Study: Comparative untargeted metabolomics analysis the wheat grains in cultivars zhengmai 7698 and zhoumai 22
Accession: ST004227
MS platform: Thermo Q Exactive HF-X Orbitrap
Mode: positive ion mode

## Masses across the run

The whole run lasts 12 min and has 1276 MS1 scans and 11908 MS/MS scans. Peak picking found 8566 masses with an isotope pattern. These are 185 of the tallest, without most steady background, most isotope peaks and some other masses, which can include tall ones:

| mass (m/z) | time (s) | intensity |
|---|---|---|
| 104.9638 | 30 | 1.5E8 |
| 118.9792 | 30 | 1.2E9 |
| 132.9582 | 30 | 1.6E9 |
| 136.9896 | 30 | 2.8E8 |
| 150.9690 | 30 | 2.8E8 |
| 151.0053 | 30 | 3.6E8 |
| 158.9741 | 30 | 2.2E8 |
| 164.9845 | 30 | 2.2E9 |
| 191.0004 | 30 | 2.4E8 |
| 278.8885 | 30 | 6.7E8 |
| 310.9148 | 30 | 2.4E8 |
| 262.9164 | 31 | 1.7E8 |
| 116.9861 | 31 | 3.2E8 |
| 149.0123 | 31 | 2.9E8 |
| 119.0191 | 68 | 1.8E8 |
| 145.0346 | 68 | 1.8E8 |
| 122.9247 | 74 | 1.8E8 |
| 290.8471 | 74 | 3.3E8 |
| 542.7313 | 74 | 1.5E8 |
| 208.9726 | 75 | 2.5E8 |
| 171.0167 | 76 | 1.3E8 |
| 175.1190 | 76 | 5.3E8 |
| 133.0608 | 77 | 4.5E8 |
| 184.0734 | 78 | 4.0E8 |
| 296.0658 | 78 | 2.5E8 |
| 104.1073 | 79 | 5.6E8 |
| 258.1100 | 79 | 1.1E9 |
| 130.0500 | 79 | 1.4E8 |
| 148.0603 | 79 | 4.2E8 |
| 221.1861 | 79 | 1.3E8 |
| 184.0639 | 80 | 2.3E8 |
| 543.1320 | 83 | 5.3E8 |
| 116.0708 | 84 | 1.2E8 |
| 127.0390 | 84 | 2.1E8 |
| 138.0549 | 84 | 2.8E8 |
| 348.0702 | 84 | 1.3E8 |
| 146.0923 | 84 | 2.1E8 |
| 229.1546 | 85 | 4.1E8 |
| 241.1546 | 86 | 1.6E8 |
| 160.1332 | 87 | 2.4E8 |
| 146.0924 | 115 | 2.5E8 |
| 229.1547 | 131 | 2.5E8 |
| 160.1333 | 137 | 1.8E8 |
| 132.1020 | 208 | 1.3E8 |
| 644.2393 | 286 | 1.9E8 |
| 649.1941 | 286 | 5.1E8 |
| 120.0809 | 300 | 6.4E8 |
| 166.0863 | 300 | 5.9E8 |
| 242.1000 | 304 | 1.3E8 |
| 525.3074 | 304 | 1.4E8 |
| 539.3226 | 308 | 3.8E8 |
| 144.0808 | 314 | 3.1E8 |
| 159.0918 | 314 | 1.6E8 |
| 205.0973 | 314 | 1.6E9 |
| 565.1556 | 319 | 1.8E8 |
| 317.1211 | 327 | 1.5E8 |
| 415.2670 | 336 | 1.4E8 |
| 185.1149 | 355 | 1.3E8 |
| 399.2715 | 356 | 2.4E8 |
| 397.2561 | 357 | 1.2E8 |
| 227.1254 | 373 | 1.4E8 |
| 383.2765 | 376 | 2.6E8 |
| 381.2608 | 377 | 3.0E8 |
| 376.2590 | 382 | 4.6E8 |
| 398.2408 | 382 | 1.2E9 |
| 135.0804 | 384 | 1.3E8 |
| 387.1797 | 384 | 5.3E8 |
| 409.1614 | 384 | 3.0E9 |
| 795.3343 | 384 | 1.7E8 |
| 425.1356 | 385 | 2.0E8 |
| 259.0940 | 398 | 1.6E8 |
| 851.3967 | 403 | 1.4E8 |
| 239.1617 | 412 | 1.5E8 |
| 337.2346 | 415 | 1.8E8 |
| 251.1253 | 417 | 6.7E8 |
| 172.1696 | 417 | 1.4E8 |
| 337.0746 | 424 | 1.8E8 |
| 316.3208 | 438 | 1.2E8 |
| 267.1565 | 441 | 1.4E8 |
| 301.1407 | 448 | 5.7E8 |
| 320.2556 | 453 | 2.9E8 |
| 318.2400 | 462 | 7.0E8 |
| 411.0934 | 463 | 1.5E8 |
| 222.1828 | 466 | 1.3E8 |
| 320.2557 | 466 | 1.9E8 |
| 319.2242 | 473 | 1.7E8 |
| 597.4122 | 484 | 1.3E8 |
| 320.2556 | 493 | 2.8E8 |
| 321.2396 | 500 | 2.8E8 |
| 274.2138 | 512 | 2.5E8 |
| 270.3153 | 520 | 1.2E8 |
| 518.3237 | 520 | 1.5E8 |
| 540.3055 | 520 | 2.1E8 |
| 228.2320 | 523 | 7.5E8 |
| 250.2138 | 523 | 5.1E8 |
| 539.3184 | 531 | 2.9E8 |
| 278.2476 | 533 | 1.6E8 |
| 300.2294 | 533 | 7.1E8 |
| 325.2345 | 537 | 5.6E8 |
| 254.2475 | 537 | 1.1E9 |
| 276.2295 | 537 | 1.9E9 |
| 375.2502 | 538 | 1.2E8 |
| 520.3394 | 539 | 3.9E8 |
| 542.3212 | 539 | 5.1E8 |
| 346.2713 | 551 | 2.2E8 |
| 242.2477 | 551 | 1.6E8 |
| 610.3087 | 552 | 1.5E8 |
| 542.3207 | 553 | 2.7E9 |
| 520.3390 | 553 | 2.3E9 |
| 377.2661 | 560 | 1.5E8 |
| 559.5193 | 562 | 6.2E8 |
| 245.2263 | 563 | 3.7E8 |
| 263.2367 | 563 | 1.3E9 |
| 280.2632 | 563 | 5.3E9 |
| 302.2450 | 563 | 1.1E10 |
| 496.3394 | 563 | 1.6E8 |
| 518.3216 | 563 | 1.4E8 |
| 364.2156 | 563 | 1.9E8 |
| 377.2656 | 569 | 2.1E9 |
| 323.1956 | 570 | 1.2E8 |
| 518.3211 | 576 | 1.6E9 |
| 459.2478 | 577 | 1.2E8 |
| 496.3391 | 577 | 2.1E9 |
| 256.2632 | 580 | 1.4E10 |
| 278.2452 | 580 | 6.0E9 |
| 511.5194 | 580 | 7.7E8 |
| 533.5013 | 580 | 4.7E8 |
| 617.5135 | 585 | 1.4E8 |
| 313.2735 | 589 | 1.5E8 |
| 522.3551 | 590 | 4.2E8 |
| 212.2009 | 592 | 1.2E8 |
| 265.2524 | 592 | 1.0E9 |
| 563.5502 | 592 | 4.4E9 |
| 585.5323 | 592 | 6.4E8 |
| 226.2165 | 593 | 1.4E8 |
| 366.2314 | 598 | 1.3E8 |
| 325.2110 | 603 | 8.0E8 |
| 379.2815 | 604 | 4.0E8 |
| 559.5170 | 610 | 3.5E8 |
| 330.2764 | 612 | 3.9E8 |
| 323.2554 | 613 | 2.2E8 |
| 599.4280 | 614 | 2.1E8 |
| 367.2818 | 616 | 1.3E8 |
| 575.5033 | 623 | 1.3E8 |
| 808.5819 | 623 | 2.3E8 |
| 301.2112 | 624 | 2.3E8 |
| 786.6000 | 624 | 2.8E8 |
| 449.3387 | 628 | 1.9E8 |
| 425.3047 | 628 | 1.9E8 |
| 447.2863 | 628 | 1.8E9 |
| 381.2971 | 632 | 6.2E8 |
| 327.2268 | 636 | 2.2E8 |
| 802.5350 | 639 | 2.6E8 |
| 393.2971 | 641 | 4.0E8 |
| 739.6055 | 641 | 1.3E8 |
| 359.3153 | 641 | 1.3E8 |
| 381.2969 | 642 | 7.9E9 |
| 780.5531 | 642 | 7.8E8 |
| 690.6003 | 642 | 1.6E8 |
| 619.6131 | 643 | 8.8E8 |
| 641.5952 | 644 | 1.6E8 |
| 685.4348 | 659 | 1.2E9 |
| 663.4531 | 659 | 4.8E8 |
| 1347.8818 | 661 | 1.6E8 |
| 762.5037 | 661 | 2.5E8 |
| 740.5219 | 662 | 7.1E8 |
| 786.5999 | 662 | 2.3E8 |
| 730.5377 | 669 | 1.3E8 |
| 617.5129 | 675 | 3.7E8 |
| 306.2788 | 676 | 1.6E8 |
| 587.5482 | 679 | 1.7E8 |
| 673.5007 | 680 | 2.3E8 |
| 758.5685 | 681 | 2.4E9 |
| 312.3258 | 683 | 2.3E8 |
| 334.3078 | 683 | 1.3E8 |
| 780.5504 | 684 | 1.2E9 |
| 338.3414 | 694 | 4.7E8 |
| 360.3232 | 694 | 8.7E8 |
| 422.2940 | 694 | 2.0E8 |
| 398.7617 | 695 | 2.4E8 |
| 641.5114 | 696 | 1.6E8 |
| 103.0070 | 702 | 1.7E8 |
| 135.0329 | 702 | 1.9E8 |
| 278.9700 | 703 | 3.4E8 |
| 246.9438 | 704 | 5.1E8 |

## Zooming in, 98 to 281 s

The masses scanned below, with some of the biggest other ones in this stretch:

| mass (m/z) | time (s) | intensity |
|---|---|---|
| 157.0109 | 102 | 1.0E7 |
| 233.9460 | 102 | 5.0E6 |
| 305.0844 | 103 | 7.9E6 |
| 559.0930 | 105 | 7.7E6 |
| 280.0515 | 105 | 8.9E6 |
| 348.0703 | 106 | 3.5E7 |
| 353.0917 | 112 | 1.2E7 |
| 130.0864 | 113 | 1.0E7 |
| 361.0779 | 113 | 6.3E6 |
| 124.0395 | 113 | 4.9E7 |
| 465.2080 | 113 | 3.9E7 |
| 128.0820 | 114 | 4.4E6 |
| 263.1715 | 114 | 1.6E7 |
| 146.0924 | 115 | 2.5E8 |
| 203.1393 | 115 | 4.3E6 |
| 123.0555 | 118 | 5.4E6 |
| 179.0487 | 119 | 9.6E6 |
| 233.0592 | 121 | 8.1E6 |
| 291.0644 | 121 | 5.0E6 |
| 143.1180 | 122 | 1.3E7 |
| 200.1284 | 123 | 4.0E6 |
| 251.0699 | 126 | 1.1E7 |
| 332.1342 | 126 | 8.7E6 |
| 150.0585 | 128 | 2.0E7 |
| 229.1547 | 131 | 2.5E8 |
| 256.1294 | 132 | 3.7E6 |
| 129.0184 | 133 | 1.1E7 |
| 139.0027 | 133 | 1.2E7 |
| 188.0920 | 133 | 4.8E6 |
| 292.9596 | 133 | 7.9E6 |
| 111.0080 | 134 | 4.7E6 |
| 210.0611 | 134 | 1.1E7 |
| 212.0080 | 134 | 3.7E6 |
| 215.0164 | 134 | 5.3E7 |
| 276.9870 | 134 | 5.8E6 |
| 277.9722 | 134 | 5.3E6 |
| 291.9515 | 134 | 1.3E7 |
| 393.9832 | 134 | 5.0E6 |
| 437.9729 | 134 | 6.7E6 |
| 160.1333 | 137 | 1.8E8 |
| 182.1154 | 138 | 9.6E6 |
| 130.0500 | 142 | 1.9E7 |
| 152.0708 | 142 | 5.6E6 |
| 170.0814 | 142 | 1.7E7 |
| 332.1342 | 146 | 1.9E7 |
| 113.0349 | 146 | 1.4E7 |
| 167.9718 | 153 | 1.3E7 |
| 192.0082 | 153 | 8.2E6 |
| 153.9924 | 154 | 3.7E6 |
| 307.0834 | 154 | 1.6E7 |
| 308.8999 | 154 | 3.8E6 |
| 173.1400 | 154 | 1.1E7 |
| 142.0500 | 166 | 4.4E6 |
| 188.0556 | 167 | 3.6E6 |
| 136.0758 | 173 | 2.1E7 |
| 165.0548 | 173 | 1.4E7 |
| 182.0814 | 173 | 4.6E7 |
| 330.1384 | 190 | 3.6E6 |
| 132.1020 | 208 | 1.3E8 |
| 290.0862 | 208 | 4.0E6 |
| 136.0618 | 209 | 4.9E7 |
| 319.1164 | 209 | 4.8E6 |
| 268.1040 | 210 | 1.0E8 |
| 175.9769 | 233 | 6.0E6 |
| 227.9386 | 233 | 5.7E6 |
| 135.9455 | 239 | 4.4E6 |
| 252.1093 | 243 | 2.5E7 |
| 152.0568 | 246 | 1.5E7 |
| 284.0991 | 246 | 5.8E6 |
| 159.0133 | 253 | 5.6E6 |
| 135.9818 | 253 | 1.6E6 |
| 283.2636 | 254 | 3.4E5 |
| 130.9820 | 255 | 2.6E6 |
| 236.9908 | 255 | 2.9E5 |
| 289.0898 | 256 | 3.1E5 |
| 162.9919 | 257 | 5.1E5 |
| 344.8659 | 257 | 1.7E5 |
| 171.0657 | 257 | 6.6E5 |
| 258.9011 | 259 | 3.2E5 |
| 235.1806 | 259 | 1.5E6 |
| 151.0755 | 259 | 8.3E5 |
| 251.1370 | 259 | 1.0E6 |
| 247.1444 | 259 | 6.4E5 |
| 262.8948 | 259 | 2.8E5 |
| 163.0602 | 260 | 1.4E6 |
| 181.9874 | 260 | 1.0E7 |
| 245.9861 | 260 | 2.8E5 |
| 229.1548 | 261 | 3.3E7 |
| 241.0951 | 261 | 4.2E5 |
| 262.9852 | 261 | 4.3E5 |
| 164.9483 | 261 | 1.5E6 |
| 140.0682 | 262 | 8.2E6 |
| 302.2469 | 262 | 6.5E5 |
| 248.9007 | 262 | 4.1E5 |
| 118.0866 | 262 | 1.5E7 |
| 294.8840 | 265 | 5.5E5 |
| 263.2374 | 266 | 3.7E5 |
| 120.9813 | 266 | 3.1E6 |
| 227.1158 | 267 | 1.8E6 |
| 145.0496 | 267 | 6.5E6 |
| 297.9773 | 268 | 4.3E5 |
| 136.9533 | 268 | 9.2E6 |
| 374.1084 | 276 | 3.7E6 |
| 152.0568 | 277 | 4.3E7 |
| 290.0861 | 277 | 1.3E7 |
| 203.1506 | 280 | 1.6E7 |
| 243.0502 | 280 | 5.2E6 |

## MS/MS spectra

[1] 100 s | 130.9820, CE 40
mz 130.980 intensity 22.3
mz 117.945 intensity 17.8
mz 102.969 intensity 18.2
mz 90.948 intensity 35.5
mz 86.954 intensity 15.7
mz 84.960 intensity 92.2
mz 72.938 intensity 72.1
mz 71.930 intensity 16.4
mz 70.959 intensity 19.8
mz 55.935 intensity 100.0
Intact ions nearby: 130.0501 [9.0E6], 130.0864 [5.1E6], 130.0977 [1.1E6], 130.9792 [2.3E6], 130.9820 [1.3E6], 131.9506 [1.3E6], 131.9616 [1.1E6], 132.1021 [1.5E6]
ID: Reads as inorganic or metal-containing ion. Confidence 0.80. The spectrum may be mixed.

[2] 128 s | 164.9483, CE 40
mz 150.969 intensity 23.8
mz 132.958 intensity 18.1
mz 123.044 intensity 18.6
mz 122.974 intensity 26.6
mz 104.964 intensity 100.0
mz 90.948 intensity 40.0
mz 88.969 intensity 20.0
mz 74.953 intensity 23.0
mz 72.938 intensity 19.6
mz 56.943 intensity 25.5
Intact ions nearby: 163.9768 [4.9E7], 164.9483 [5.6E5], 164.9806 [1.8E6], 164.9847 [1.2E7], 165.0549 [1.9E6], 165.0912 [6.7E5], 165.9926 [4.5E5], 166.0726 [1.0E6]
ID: Reads as inorganic or metal-containing ion. Confidence 0.80. The spectrum may be mixed.

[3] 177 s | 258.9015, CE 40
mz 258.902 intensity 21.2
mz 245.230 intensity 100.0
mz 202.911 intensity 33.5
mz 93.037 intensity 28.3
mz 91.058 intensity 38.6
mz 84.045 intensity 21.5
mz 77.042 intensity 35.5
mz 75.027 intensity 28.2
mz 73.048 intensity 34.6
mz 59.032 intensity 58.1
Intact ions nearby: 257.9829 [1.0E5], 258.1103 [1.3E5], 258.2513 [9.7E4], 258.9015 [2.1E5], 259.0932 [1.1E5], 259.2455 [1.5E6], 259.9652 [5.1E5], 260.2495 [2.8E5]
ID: No annotation. The spectrum may be mixed.

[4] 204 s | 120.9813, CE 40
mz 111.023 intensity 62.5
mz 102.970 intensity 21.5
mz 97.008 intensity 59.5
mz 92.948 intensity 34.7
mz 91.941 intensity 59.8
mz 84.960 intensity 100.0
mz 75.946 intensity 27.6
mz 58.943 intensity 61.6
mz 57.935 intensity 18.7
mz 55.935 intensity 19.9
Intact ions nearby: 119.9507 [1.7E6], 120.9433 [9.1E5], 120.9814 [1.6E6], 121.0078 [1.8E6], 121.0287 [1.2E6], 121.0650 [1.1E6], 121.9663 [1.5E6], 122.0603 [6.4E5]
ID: Reads as inorganic or metal-containing ion. Confidence 0.80. The spectrum may be mixed.

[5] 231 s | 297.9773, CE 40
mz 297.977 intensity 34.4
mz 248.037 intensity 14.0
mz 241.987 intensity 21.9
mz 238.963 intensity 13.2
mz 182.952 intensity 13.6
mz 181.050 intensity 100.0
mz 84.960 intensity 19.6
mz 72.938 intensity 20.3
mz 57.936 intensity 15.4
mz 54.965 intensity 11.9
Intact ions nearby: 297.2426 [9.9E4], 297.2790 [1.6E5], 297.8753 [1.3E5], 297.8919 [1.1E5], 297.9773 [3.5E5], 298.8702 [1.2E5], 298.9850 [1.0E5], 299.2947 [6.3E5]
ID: Reads as inorganic or metal-containing ion. A better scan would help confirm this. Confidence 0.78. The spectrum may be mixed.

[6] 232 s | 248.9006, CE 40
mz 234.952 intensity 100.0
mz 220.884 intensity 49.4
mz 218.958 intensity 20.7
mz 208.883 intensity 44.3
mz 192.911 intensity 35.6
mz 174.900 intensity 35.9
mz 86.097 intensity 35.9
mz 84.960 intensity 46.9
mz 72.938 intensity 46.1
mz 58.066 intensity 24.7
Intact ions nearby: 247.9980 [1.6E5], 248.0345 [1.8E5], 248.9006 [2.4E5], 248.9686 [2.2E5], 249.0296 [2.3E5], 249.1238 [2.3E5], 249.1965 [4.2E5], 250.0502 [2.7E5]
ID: Reads as inorganic or metal-containing ion. Confidence 0.80. The spectrum may be mixed.

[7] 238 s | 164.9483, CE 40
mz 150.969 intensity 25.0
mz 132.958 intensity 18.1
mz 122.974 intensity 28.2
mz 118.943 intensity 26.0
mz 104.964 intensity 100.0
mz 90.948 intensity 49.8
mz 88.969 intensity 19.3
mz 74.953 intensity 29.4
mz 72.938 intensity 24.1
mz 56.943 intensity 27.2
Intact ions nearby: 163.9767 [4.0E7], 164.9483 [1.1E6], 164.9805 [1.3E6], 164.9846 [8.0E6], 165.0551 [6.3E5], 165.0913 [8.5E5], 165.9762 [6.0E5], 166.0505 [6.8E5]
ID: Reads as inorganic or metal-containing ion. Confidence 0.80. The spectrum may be mixed.

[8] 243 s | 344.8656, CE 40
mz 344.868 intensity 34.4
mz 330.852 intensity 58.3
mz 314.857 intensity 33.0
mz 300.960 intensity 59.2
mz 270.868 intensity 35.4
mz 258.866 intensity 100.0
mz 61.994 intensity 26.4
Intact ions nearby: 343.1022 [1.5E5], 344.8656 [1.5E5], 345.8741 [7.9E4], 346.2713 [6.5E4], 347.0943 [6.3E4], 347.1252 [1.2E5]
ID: Reads as inorganic or metal-containing ion. Confidence 0.65.

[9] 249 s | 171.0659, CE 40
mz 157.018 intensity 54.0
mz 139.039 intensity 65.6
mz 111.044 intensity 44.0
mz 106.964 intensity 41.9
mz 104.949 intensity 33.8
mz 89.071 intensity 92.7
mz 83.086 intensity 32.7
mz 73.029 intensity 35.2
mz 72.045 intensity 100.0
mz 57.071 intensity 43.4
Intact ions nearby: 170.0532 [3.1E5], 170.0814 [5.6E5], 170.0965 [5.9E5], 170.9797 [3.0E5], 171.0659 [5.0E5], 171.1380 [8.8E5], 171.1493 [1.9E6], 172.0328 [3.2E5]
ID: Neutral losses: CH4O to 139.039, C2H4O2 to 111.044. Low-mass fragments fit 111.044 C6H7O2+, 89.071 C3H9N2O+, 83.086 C6H11+, 73.029 C3H5O2+, 57.071 C4H9+. The spectrum may be mixed.

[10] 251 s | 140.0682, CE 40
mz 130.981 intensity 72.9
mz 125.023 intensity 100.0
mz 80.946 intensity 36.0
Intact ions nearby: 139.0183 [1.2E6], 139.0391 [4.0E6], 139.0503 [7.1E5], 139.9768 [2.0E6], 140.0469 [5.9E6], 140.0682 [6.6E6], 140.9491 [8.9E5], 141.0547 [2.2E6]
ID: Ion formula probably C5H11NNaO2+. Possibly formed in the source. Much of the strong signal is not assigned to this ion. The spectrum may be mixed.

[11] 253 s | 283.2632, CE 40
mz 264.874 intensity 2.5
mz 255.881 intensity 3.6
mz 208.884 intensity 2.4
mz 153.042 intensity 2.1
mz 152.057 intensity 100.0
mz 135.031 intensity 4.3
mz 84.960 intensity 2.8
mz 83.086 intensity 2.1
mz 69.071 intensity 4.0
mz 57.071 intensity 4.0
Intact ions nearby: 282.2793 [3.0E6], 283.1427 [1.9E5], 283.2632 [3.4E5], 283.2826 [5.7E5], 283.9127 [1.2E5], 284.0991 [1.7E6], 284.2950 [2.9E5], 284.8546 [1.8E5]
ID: Ion formula probably C18H35O2+. A better scan would help confirm this. Much of the strong signal is not assigned to this ion. The spectrum may be mixed.

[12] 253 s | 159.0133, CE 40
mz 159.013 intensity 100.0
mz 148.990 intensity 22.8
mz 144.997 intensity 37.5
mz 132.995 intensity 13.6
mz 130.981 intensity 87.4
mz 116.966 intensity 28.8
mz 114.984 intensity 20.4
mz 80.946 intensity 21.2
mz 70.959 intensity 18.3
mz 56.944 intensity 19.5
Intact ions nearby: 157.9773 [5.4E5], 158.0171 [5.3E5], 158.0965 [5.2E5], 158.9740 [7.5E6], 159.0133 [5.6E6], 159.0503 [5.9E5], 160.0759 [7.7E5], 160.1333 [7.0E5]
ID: Reads as inorganic or metal-containing ion. Confidence 0.80. The spectrum may be mixed.

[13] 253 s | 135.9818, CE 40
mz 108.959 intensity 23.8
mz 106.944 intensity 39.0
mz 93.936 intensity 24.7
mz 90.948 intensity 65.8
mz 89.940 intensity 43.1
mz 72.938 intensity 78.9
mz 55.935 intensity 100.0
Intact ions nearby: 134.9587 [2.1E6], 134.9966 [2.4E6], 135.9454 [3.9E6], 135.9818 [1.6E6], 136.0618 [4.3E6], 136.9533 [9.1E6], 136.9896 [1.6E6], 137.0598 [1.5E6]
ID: Reads as inorganic or metal-containing ion. Confidence 0.80. The spectrum may be mixed.

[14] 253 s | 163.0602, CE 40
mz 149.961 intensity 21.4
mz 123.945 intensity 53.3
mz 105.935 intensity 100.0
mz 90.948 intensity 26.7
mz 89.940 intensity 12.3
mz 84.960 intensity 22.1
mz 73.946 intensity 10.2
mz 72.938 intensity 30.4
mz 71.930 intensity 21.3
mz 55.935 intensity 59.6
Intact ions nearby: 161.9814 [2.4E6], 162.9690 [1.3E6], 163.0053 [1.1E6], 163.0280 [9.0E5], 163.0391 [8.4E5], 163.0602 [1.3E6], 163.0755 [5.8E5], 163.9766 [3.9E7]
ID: Reads as inorganic or metal-containing ion. Confidence 0.80. The spectrum may be mixed.

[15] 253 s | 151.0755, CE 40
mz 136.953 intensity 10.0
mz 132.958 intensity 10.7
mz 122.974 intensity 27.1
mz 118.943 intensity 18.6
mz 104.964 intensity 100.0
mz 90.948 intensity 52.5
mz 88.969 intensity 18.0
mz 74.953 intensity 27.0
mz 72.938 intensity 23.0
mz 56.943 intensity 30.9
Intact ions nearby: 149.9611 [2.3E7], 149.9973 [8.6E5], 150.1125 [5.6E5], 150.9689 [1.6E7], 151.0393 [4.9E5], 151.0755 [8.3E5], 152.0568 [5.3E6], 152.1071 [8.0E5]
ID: Reads as inorganic or metal-containing ion. Confidence 0.80. The spectrum may be mixed.

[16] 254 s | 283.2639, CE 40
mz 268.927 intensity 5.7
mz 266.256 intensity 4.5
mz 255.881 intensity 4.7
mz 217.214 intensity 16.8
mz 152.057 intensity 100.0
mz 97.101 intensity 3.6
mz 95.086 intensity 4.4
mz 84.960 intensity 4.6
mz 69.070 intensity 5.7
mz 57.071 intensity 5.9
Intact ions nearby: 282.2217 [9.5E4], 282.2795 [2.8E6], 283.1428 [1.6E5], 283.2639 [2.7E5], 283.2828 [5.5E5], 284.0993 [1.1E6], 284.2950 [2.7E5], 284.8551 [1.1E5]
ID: Ion formula probably C18H35O2+. A better scan would help confirm this. Much of the strong signal is not assigned to this ion. The spectrum may be mixed.

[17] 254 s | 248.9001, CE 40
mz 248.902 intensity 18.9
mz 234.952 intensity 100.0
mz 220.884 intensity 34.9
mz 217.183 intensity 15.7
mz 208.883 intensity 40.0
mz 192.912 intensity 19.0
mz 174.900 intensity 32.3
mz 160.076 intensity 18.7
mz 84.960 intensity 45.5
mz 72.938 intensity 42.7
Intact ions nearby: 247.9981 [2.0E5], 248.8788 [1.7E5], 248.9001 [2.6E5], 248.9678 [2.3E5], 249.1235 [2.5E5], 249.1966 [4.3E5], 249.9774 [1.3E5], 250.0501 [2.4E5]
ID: Reads as inorganic or metal-containing ion. Confidence 0.80. The spectrum may be mixed.

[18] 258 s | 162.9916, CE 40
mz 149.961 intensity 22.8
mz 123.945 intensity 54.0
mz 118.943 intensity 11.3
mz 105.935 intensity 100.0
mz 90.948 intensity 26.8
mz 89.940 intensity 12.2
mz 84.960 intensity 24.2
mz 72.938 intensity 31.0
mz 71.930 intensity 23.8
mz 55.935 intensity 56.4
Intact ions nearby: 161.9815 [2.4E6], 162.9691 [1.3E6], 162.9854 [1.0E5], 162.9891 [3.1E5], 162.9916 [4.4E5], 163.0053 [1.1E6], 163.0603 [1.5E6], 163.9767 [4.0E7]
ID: Reads as inorganic or metal-containing ion. Confidence 0.80. The spectrum may be mixed.

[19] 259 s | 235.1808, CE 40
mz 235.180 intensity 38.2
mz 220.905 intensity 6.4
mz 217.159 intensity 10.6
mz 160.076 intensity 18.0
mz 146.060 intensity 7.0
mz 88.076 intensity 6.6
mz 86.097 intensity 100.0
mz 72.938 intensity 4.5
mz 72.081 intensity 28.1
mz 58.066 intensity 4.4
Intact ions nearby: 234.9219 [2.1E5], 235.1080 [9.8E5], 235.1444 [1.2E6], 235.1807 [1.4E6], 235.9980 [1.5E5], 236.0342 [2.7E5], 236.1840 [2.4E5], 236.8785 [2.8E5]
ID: Likely formula C14H22N2O ([M+H]+, ion C14H23N2O+). Confidence 0.86. The spectrum may be mixed.
Fragment ions: m/z 58.066 C3H8N+; m/z 72.081 C4H10N+; m/z 86.097 C5H12N+; m/z 88.076 C4H10NO+; m/z 235.180 C14H23N2O+ (precursor)

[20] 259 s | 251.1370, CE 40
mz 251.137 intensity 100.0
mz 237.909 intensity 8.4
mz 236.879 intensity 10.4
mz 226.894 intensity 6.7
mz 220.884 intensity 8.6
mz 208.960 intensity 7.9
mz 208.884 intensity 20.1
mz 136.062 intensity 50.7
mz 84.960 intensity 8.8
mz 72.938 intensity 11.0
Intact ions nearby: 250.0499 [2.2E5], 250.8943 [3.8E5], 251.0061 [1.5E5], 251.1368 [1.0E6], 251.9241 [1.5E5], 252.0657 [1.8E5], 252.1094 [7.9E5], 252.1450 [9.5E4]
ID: Composition C11H20N2NaO3+; not identified further. Another ion of the same compound would help confirm this.

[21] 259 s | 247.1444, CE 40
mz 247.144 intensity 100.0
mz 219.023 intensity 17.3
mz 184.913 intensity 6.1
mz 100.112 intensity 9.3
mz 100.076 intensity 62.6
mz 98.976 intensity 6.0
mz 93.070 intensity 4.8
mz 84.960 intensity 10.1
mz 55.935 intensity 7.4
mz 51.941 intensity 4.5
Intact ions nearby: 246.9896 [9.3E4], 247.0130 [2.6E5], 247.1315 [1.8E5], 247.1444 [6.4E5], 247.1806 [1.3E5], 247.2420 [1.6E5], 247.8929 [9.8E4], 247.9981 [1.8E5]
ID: Low-mass fragments fit 100.112 C6H14N+, 100.076 C5H10NO+, 93.070 C7H9+. Candidate ion formulas, none certain: C14H19N2O2+ 0.27. The spectrum may be mixed.

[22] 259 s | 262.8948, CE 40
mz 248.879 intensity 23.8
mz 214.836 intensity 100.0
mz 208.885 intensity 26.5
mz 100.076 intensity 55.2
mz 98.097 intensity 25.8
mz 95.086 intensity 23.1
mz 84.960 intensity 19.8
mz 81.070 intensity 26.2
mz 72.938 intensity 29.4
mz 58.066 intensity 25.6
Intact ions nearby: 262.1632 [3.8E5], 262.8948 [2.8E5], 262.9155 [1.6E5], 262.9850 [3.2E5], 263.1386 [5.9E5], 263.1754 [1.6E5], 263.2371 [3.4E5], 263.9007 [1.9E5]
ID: Low-mass fragments fit 58.066 C3H8N+. The spectrum may be mixed.

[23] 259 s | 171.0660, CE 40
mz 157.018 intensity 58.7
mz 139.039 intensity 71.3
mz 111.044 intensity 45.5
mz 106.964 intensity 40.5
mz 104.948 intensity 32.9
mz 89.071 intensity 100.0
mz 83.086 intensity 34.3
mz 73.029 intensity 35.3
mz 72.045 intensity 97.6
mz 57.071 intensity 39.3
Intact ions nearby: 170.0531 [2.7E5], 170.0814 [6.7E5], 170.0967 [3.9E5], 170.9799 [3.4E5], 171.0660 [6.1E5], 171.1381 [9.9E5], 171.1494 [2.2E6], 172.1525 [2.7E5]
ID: Neutral losses: C2H4O2 to 111.044. Low-mass fragments fit 111.044 C6H7O2+, 89.071 C3H9N2O+, 83.086 C6H11+, 73.029 C3H5O2+, 57.071 C4H9+. The spectrum may be mixed.

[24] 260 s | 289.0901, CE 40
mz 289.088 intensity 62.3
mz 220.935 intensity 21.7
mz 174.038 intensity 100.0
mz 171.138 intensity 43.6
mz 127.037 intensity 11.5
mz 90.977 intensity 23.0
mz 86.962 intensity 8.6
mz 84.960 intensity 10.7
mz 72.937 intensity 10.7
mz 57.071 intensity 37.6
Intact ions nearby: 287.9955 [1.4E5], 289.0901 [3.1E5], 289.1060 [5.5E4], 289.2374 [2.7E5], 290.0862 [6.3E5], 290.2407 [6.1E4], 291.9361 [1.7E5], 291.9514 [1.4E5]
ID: Low-mass fragments fit 57.071 C4H9+. The spectrum may be mixed.

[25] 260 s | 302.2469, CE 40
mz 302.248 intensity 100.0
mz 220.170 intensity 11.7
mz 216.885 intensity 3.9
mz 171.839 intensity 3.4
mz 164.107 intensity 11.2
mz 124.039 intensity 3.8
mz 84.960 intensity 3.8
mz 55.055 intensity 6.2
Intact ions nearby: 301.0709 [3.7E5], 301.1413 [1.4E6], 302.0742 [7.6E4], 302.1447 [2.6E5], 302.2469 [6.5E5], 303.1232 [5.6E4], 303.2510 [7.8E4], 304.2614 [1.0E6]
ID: Ion formula probably C20H32NO+. Confidence 0.66.
Fragment ions: m/z 55.055 C4H7+; m/z 164.107 C10H14NO+; m/z 220.170 C14H22NO+; m/z 302.248 C20H32NO+ (precursor)

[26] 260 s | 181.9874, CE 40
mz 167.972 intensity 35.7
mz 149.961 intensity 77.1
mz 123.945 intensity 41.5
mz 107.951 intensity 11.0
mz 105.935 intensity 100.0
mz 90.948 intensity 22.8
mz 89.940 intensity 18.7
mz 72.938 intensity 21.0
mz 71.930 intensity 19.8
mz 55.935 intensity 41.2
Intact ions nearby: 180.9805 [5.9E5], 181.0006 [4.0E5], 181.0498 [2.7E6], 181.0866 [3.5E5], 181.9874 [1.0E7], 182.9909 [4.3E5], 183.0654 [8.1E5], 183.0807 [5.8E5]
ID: Reads as inorganic or metal-containing ion. Confidence 0.80.

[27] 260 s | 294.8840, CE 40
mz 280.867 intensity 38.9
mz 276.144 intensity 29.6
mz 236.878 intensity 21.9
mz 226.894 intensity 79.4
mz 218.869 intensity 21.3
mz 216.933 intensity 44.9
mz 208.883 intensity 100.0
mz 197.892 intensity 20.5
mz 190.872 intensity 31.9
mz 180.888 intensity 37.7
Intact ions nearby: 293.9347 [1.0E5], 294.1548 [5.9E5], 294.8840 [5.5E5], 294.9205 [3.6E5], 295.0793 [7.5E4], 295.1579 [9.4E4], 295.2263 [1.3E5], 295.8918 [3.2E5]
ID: Reads as inorganic or metal-containing ion. Confidence 0.80. The spectrum may be mixed.

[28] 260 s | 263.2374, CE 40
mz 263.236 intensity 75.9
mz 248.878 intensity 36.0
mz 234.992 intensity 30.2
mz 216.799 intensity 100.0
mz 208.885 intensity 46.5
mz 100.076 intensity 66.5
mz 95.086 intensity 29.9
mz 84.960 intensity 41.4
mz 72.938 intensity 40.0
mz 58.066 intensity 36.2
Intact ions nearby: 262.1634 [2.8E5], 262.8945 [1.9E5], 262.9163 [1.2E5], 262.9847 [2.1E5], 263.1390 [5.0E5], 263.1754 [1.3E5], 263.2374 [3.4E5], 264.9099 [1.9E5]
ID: Low-mass fragments fit 95.086 C7H11+, 58.066 C3H8N+. The spectrum may be mixed.

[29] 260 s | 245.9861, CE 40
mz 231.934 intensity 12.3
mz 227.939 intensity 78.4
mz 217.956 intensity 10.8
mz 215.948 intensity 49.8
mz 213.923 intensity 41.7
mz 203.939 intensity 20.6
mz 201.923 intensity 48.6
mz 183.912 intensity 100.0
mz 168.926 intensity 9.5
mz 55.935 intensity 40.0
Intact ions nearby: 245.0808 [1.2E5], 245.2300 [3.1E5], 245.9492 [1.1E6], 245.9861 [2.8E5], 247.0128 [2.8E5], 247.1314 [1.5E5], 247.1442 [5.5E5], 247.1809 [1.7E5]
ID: Reads as inorganic or metal-containing ion. Confidence 0.80. The spectrum may be mixed.

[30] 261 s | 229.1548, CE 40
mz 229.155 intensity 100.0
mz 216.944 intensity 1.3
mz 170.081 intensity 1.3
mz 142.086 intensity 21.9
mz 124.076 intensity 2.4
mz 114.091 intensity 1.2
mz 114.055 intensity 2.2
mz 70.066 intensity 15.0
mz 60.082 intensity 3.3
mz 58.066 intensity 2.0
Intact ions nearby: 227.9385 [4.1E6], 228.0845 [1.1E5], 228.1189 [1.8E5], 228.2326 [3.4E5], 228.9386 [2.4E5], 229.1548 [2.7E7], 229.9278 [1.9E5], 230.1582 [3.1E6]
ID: Likely Tmap, CC(C(=O)N1CCCC1C(=O)[O-])[N+](C)(C)C (C11H21N2O3, [M]+). Confidence 0.70.
Chance of each structure for C11H20N2O3 [M]+: Tmap, CC(C(=O)N1CCCC1C(=O)[O-])[N+](C)(C)C: 0.70; other: 0.30
Fragment ions: m/z 58.066 C3H8N+; m/z 60.082 C3H10N+ protonated trimethylamine; m/z 70.066 C4H8N+ pyrrolinium (proline/pyrrolidine immonium); m/z 114.055 C5H8NO2+; m/z 114.091 C6H12NO+; m/z 124.076 C7H10NO+; m/z 142.086 C7H12NO2+; m/z 170.081 C8H12NO3+; m/z 229.155 C11H21N2O3+ (precursor)

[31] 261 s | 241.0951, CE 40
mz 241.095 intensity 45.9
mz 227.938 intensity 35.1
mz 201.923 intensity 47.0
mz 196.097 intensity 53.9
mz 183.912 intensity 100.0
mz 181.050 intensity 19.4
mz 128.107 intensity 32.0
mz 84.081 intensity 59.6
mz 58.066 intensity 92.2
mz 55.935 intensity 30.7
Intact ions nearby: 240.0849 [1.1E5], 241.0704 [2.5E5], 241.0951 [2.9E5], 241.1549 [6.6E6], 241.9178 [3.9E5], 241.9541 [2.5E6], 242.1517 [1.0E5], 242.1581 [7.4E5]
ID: Low-mass fragments fit 84.081 C5H10N+, 58.066 C3H8N+. Often a marker: 84.081 (lysine or pipecolate immonium); isomers are possible. The spectrum may be mixed.

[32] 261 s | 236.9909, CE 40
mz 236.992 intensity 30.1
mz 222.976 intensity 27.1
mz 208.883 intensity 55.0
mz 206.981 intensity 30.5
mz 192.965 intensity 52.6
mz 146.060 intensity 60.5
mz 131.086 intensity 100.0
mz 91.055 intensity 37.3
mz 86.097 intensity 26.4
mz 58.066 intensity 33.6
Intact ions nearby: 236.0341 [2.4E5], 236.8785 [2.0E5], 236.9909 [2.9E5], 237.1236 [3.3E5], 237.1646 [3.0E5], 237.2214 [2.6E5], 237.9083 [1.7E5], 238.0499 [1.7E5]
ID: Neutral losses: CH2O to 206.981. The spectrum may be mixed.

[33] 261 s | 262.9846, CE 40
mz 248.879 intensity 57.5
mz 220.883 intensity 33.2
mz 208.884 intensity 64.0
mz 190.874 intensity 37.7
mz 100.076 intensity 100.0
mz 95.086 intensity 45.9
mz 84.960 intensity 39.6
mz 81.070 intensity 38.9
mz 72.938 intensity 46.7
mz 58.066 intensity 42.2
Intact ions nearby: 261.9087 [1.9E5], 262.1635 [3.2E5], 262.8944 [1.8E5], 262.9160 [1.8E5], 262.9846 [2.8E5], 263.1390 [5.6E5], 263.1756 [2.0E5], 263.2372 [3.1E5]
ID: Low-mass fragments fit 58.066 C3H8N+. The spectrum may be mixed.

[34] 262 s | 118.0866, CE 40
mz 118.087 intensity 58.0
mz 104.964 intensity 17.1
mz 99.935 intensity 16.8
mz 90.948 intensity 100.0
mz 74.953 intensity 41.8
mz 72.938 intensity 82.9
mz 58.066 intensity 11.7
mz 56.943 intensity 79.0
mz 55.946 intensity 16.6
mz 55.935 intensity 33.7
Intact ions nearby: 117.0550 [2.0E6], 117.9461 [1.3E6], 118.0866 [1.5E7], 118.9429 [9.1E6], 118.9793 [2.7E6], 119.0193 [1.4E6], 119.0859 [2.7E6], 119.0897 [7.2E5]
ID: Reads as inorganic or metal-containing ion. Confidence 0.80.

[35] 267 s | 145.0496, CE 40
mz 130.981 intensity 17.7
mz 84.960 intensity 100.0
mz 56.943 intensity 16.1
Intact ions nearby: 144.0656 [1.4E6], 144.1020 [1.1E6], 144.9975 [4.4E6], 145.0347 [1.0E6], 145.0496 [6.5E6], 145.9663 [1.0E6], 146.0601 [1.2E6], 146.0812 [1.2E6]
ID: Ion formula probably C6H9O4+. Much of the strong signal is not assigned to this ion. The spectrum may be mixed.

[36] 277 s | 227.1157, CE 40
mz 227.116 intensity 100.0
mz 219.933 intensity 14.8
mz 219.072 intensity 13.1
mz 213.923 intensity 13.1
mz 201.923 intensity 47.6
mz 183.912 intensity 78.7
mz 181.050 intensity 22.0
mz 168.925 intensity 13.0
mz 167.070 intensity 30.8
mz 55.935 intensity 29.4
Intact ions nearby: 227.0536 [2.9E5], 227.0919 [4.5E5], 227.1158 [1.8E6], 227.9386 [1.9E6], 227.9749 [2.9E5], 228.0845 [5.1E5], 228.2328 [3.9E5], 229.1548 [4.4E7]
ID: Composition C12H16N2NaO+; not identified further. Another ion of the same compound would help confirm this. Much of the strong signal is not assigned to this ion.

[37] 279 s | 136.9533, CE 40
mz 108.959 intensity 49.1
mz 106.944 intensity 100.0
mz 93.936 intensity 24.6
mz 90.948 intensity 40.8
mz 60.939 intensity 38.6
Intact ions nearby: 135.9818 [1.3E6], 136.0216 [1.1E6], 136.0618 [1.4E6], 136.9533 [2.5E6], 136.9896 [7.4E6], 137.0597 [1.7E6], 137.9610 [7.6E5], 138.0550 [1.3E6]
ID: Reads as inorganic or metal-containing ion. Confidence 0.80. The spectrum may be mixed.

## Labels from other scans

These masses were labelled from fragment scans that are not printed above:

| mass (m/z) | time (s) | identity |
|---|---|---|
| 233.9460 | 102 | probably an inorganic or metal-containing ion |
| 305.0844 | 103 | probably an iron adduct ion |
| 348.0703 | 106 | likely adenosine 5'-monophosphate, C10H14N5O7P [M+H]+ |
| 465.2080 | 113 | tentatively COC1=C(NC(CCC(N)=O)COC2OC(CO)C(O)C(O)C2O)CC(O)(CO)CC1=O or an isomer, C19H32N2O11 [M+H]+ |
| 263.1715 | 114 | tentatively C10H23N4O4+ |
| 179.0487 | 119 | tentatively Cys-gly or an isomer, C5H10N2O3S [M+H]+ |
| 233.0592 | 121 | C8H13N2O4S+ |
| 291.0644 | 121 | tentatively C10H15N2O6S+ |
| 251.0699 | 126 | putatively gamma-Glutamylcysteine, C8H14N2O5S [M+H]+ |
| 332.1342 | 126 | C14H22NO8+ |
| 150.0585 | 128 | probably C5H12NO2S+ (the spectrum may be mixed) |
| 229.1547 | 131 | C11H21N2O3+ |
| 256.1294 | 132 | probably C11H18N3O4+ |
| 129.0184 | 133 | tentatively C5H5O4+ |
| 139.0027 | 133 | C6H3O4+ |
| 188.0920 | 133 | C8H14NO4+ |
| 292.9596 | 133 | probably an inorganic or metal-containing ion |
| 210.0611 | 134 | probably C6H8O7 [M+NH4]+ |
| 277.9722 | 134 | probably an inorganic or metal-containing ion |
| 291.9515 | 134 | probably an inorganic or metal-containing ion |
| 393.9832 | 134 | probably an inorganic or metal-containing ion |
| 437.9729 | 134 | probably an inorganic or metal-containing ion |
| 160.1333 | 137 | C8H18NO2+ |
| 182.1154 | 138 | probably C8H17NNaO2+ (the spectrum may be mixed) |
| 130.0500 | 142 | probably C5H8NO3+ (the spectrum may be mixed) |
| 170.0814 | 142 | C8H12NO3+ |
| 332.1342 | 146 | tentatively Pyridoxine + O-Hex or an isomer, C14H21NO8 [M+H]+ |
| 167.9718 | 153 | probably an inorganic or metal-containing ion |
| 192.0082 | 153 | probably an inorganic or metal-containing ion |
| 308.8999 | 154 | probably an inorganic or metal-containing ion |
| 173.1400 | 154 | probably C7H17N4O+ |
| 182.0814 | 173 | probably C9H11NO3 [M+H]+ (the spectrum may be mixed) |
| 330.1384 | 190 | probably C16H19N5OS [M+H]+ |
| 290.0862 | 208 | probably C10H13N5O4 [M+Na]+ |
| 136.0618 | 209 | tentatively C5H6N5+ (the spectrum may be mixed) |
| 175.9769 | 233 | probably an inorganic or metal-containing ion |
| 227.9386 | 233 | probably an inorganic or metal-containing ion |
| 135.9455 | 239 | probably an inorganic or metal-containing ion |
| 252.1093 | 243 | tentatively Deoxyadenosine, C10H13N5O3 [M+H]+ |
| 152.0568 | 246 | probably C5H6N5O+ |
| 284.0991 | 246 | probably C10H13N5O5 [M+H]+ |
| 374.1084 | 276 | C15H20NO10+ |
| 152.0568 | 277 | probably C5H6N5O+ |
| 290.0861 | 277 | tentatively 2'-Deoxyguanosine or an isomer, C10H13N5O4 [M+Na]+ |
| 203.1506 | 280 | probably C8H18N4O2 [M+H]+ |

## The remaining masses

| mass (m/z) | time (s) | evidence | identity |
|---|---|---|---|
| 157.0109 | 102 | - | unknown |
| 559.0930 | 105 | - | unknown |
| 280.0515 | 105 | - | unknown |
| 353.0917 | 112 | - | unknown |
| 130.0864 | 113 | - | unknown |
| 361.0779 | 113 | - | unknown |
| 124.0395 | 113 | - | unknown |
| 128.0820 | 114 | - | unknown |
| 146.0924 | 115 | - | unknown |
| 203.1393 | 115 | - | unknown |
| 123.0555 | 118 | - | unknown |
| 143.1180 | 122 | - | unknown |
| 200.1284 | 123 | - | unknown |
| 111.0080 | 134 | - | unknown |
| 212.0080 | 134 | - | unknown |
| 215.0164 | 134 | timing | probably [M+Na]+ of the molecule that gives 210.0611 (C6H8O7) |
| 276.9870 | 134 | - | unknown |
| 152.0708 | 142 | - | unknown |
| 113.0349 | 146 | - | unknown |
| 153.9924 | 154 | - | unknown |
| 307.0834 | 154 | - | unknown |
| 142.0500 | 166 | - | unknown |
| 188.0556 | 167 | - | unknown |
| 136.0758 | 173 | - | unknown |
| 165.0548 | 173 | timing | probably [M+H-NH3]+ of the molecule that gives 182.0814 (C9H11NO3) |
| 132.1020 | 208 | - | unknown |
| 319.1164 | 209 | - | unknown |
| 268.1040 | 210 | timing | probably [M+H]+ of the molecule that gives 290.0862 (C10H13N5O4) |
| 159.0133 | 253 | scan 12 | probably an inorganic or metal-containing ion |
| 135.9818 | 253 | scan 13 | probably an inorganic or metal-containing ion |
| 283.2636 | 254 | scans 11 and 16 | tentatively C18H35O2+ (the spectrum may be mixed) |
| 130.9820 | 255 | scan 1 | probably an inorganic or metal-containing ion |
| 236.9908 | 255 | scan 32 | unknown |
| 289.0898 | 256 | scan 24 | unknown |
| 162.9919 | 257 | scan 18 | probably an inorganic or metal-containing ion |
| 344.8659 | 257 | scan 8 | probably an inorganic or metal-containing ion |
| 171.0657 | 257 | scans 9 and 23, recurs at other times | unknown (perhaps background, or a peak's tail) |
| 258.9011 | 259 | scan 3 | unknown |
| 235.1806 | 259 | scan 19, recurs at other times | probably C14H22N2O [M+H]+ (the spectrum may be mixed) (perhaps background, or a peak's tail) |
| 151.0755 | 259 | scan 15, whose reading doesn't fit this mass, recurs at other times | unknown (perhaps background, or a peak's tail) |
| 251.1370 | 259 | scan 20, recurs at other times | probably C11H20N2NaO3+ (perhaps background, or a peak's tail) |
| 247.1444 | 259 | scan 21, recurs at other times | unknown (perhaps background, or a peak's tail) |
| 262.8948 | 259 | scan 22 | unknown |
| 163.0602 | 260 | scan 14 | probably an inorganic or metal-containing ion |
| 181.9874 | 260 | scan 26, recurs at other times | probably an inorganic or metal-containing ion (perhaps background, or a peak's tail) |
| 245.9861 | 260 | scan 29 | probably an inorganic or metal-containing ion |
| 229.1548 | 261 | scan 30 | likely Tmap, C11H21N2O3 [M]+ |
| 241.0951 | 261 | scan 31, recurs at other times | unknown (perhaps background, or a peak's tail) |
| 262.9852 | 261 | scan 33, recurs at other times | unknown (perhaps background, or a peak's tail) |
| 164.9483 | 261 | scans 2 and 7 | probably an inorganic or metal-containing ion |
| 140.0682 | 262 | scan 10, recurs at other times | tentatively C5H11NNaO2+ (the spectrum may be mixed) (perhaps background, or a peak's tail) |
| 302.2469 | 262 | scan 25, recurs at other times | tentatively C20H32NO+ (perhaps background, or a peak's tail) |
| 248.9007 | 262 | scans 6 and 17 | probably an inorganic or metal-containing ion |
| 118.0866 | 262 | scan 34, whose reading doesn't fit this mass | unknown |
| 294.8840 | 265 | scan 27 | probably an inorganic or metal-containing ion |
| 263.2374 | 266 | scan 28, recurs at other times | unknown (perhaps background, or a peak's tail) |
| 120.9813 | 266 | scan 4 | probably an inorganic or metal-containing ion |
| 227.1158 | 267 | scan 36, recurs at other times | probably C12H16N2NaO+ (the spectrum may be mixed) (perhaps background, or a peak's tail) |
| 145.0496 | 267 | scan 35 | tentatively C6H9O4+ (the spectrum may be mixed) |
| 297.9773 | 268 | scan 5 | probably an inorganic or metal-containing ion |
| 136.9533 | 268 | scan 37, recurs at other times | probably an inorganic or metal-containing ion (perhaps background, or a peak's tail) |
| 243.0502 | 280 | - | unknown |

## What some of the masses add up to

- At 134 s, 2 masses probably come from one molecule, C6H8O7: 210.0611 [M+NH4]+ and 215.0164 [M+Na]+.
- At 173 s, 2 masses probably come from one molecule, C9H11NO3: 182.0814 [M+H]+ and 165.0548 [M+H-NH3]+.
- At 208 s, 2 masses probably come from one molecule, C10H13N5O4: 290.0862 [M+Na]+ and 268.1040 [M+H]+.